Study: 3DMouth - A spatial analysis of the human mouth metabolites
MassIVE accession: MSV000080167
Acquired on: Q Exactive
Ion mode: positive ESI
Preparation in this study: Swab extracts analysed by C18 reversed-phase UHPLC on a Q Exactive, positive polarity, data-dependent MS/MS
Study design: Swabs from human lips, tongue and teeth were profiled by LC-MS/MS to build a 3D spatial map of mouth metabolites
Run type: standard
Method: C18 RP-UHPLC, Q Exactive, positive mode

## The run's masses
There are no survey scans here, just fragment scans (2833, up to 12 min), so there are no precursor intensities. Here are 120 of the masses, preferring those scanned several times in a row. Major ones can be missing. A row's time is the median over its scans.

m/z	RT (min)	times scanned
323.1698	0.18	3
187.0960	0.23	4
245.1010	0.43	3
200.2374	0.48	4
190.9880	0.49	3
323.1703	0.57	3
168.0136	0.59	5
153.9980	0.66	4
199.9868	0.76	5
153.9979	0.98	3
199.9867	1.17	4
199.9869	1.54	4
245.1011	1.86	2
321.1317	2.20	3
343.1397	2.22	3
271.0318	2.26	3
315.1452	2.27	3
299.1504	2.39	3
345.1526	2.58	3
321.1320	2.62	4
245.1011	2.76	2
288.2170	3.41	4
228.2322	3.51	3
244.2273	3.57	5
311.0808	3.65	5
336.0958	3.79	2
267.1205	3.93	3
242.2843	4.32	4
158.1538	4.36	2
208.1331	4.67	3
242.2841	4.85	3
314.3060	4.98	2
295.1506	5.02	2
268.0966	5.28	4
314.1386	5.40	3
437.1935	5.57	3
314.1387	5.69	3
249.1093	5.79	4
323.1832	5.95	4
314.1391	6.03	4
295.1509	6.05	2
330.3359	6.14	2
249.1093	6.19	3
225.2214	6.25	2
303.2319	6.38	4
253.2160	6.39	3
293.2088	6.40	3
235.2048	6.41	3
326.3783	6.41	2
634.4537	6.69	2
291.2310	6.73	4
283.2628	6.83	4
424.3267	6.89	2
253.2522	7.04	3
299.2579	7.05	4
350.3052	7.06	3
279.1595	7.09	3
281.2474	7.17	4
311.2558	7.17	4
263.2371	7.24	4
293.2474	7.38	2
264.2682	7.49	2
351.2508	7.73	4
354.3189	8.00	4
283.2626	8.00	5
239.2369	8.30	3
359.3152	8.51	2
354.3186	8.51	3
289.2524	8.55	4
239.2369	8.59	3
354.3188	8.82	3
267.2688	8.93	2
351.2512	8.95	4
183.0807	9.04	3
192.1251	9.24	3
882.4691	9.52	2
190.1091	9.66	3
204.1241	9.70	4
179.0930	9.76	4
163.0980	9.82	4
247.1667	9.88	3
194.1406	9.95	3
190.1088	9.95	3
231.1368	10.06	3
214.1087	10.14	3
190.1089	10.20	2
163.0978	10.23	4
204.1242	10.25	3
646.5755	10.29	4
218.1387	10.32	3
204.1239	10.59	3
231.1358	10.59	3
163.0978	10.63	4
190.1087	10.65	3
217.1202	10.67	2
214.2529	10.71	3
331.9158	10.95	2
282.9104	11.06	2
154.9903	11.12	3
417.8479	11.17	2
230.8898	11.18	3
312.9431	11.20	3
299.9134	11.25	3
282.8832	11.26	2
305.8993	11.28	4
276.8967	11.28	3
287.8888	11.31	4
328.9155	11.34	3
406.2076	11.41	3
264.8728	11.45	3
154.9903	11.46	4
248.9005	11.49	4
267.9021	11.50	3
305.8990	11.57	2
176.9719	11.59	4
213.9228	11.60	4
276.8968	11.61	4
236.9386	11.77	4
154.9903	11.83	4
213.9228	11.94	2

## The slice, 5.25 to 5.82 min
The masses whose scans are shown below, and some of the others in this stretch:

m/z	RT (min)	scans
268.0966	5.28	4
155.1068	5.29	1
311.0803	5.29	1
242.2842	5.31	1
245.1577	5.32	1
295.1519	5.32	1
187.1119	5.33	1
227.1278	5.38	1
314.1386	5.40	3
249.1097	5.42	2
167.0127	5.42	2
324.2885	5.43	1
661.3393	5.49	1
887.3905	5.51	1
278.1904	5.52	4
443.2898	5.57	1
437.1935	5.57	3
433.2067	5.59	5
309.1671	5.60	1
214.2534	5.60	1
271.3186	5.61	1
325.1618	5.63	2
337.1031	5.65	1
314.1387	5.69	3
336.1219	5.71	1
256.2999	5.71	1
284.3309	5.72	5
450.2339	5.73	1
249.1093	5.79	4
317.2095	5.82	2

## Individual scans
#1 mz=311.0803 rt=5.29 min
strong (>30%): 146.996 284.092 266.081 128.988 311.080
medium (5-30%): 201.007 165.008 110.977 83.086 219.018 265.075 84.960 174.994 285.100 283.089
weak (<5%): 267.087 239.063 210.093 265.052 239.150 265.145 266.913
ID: Likely metal adduct ion.

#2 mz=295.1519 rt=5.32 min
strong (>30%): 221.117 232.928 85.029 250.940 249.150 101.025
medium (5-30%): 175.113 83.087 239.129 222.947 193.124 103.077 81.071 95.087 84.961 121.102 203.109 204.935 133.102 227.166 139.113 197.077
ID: Low-mass fragments fit 139.113 C9H15O+, 133.102 C10H13+, 121.102 C9H13+, 95.087 C7H11+, 85.029 C4H5O2+, 83.087 C6H11+, 81.071 C6H9+.

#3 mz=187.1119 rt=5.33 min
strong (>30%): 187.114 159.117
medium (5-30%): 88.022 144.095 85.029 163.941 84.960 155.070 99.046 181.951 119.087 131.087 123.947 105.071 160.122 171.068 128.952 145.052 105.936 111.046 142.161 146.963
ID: Best ion formula, uncertain: C13H15O+. A better scan would help confirm this.

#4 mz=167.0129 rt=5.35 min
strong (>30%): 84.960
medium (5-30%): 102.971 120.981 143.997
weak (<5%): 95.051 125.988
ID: Likely inorganic or metal-containing ion.

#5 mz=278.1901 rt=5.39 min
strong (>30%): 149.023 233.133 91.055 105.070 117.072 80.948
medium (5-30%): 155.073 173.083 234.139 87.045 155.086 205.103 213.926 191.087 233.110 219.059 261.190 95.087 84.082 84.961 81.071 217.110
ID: Precursor loses C2H7N to 233.133. Low-mass fragments fit 155.086 C12H11+, 117.072 C9H9+, 105.070 C8H9+, 95.087 C7H11+, 91.055 C7H7+, 87.045 C4H7O2+, 84.082 C5H10N+, 81.071 C6H9+. Possible markers: 91.055 (benzyl or tropylium).

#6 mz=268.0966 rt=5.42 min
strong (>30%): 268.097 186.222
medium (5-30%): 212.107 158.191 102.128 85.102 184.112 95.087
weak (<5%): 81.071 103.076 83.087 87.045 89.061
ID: The ion is C16H14NO3+. A better scan would help confirm this.

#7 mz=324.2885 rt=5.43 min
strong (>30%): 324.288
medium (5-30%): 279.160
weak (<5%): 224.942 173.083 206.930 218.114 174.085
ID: The ion is C18H39NNaO2+. This ion alone may not settle the call.

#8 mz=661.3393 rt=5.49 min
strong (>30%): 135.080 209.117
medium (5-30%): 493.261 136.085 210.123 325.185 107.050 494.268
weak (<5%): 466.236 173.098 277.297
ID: [M+H]+ of C39H48O9; best candidate, uncertain: CC(C)(c1ccc(OCC(O)CO)cc1)c1ccc(OCC(O)COc2ccc(C(C)(C)c3ccc(OCC(O)CO)cc3)cc2)cc1.
Candidates for C39H48O9 [M+H]+, with the chance of each: CC(C)(c1ccc(OCC(O)CO)cc1)c1ccc(OCC(O)COc2ccc(C(C)(C)c3ccc(OCC(O)CO)cc3)cc2)cc1 (0.66); COC(O)COc1ccc(C(C)(C)c2ccc(OCC(O)COc3ccc(C(C)(C)c4ccc(OCC(O)OC)cc4)cc3)cc2)cc1 (0.11); something else (0.23)
Annotated peaks: m/z 107.050 C7H7O+; m/z 135.080 C9H11O+; m/z 209.117 C12H17O3+; m/z 325.185 C14H29O8+; m/z 493.261 C30H37O6+

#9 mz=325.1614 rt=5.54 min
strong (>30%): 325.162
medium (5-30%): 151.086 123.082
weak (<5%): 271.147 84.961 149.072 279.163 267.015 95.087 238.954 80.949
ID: Low-mass fragments fit 123.082 C8H11O+, 95.087 C7H11+. Candidate ion formulas, none certain: C12H25N2O8+ 0.15.

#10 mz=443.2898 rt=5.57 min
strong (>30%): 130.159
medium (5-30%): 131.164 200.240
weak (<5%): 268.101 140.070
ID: Low-mass fragments fit 130.159 C8H20N+. Candidate ion formulas, none certain: C26H39N2O4+ 0.11.

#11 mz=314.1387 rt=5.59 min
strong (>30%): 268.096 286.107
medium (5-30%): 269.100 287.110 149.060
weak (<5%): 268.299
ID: Coumarin 314, CCOC(=O)c1cc2cc3c4c(c2oc1=O)CCCN4CCC3; C18H19NO4, [M+H]+. No standard was run.
Candidates for C18H19NO4 [M+H]+, with the chance of each: Coumarin 314, CCOC(=O)c1cc2cc3c4c(c2oc1=O)CCCN4CCC3 (0.95); something else (0.05)
Annotated peaks: m/z 149.060 C9H9O2+; m/z 268.096 C16H14NO3+ (C2H6O lost); m/z 286.107 C16H16NO4+ (C2H4 lost)

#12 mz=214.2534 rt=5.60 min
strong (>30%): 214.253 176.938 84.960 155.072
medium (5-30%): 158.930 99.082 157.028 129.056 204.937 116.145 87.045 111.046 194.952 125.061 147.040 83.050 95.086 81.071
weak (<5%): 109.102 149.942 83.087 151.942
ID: Best ion formula, uncertain: C14H32N+. The call may need more than this one scan. Much of the strong signal is not assigned to this ion.

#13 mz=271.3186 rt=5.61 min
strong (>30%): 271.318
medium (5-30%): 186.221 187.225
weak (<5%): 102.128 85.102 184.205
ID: Best ion formula, uncertain: C18H40N+. What was isolated is the M+1 isotope of that ion.

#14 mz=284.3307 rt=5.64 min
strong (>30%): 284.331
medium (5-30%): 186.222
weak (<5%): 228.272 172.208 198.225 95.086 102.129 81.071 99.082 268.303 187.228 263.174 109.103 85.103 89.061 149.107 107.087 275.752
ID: Best ion formula, uncertain: C19H42N+.
Annotated peaks: m/z 85.103 C6H13+; m/z 102.129 C6H16N+; m/z 172.208 C11H26N+; m/z 186.222 C12H28N+ (C7H14 lost); m/z 268.303 C18H38N+ (CH4 lost); m/z 284.331 precursor

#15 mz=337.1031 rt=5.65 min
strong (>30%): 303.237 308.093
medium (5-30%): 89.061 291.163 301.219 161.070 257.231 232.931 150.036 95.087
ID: Precursor loses C6H8O6 to 161.070. Low-mass fragments fit 95.087 C7H11+, 89.061 C4H9O2+. Possible markers: 89.061 (polyethylene glycol unit).

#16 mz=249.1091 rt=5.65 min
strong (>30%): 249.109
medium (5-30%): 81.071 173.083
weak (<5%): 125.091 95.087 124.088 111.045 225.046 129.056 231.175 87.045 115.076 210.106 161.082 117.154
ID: Best ion formula, uncertain: C12H18NaO4+. A better scan would help confirm this.
Candidates for C12H18O4 [M+Na]+, with the chance of each: CCCCOC(=O)C1=CC(=O)CC(C)(C)O1 (0.18); something else (0.82)
Annotated peaks: m/z 81.071 C6H9+; m/z 87.045 C4H7O2+; m/z 95.087 C7H11+; m/z 111.045 C6H7O2+; m/z 115.076 C6H11O2+; m/z 129.056 C6H9O3+; m/z 161.082 C7H13O4+ (C5H5Na lost); m/z 173.083 C8H13O4+ (C4H5Na lost); m/z 249.109 precursor

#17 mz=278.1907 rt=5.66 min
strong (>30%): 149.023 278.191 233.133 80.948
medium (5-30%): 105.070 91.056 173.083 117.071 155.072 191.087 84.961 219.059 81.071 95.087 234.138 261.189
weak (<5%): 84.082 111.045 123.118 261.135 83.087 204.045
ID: The ion is C20H24N+.

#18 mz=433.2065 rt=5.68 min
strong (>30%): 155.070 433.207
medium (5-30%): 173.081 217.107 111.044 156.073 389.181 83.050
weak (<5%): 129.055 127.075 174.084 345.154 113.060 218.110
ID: [M+H]+ of C20H32O10; best candidate, uncertain: 1,4,7,14,17,20-hexaoxacyclohexacosane-8,13,21,26-tetrone, O=C1CCCCC(=O)OCCOCCOC(=O)CCCCC(=O)OCCOCCO1.
Candidates for C20H32O10 [M+H]+, with the chance of each: 1,4,7,14,17,20-hexaoxacyclohexacosane-8,13,21,26-tetrone, O=C1CCCCC(=O)OCCOCCOC(=O)CCCCC(=O)OCCOCCO1 (0.67); something else (0.33)
Annotated peaks: m/z 83.050 C5H7O+; m/z 111.044 C6H7O2+; m/z 127.075 C7H11O2+; m/z 129.055 C6H9O3+; m/z 155.070 C8H11O3+; m/z 173.081 C8H13O4+; m/z 217.107 C10H17O5+; m/z 389.181 C18H29O9+ (C2H4O lost); m/z 433.207 precursor

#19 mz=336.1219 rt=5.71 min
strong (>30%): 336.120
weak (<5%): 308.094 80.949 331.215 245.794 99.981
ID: Elutes with scan 11, and together they fit one molecule, C18H19NO4, as [M+H]+ there and [M+Na]+ here. That would make the ion C18H19NNaO4+.

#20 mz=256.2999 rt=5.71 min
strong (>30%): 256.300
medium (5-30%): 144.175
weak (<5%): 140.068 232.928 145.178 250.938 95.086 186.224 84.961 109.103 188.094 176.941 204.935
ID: The ion is C17H38N+. A better scan would help confirm this.
Annotated peaks: m/z 144.175 C9H22N+; m/z 256.300 precursor

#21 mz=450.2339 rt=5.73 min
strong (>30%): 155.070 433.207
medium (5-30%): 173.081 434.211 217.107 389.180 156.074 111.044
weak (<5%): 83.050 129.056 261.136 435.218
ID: [M+NH4]+ of C20H32O10, probably 1,4,7,14,17,20-hexaoxacyclohexacosane-8,13,21,26-tetrone, O=C1CCCCC(=O)OCCOCCOC(=O)CCCCC(=O)OCCOCCO1.
Candidates for C20H32O10 [M+NH4]+, with the chance of each: 1,4,7,14,17,20-hexaoxacyclohexacosane-8,13,21,26-tetrone, O=C1CCCCC(=O)OCCOCCOC(=O)CCCCC(=O)OCCOCCO1 (0.74); something else (0.26)
Annotated peaks: m/z 111.044 C6H7O2+; m/z 155.070 C8H11O3+; m/z 173.081 C8H13O4+; m/z 217.107 C10H17O5+; m/z 389.180 C18H29O9+ (C2H7NO lost); m/z 433.207 C20H33O10+ (NH3 lost)

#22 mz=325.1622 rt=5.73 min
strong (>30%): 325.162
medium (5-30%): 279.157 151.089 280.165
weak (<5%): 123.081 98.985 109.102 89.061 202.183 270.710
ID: Best ion formula, uncertain: C15H26NaO6+. The call may need more than this one scan.
Annotated peaks: m/z 89.061 C4H9O2+; m/z 109.102 C8H13+; m/z 123.081 C8H11O+; m/z 279.157 C14H24NaO4+ (CH2O2 lost); m/z 325.162 precursor

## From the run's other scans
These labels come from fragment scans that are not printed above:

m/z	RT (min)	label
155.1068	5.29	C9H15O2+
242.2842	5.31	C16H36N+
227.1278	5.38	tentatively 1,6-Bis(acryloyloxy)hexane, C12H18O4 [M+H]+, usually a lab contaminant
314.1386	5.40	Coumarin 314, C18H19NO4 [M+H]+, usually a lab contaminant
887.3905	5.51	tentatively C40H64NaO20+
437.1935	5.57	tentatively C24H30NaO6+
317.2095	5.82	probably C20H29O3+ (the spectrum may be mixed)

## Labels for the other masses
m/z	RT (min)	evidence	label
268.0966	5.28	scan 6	probably C16H14NO3+
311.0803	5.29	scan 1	probably a metal adduct ion
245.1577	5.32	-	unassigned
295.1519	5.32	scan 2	unassigned
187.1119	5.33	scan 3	tentatively C13H15O+
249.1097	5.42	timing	probably [M+Na]+ of the molecule that gives 227.1278 (tentatively 1,6-Bis(acryloyloxy)hexane), usually a lab contaminant
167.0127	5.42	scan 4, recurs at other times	probably an inorganic or metal-containing ion (perhaps background, or a peak's tail)
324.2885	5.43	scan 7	probably C18H39NNaO2+
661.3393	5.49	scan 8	tentatively CC(C)(c1ccc(OCC(O)CO)cc1)c1ccc(OCC(O)COc2ccc(C(C)(C)c3ccc(OCC(O)CO)cc3)cc2)cc1, C39H48O9 [M+H]+, usually a lab contaminant
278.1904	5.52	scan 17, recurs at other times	probably C20H24N+ (perhaps background, or a peak's tail)
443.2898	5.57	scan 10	unassigned
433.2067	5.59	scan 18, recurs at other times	tentatively 1,4,7,14,17,20-hexaoxacyclohexacosane-8,13,21,26-tetrone, C20H32O10 [M+H]+, usually a lab contaminant (perhaps background, or a peak's tail)
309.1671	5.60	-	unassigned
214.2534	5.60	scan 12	tentatively C14H32N+ (the spectrum may be mixed)
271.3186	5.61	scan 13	perhaps an isotope peak of C18H40N+
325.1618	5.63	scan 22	tentatively C15H26NaO6+
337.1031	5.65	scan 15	unassigned
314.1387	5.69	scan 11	Coumarin 314, C18H19NO4 [M+H]+, usually a lab contaminant
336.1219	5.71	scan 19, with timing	probably [M+Na]+ of the molecule that gives 314.1387 (Coumarin 314), usually a lab contaminant
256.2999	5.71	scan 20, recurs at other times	probably C17H38N+ (perhaps background, or a peak's tail)
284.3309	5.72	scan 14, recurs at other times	tentatively C19H42N+ (perhaps background, or a peak's tail)
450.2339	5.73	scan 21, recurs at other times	likely 1,4,7,14,17,20-hexaoxacyclohexacosane-8,13,21,26-tetrone, C20H32O10 [M+NH4]+, usually a lab contaminant (perhaps background, or a peak's tail)
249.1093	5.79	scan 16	tentatively C12H18NaO4+

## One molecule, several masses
- At 5.38 min, 2 masses probably come from one molecule, tentatively 1,6-Bis(acryloyloxy)hexane (C12H18O4), usually a lab contaminant: 227.1278 [M+H]+ and 249.1097 [M+Na]+.
- At 5.69 min, 2 masses probably come from one molecule, Coumarin 314 (C18H19NO4), usually a lab contaminant: 314.1387 [M+H]+ and 336.1219 [M+Na]+.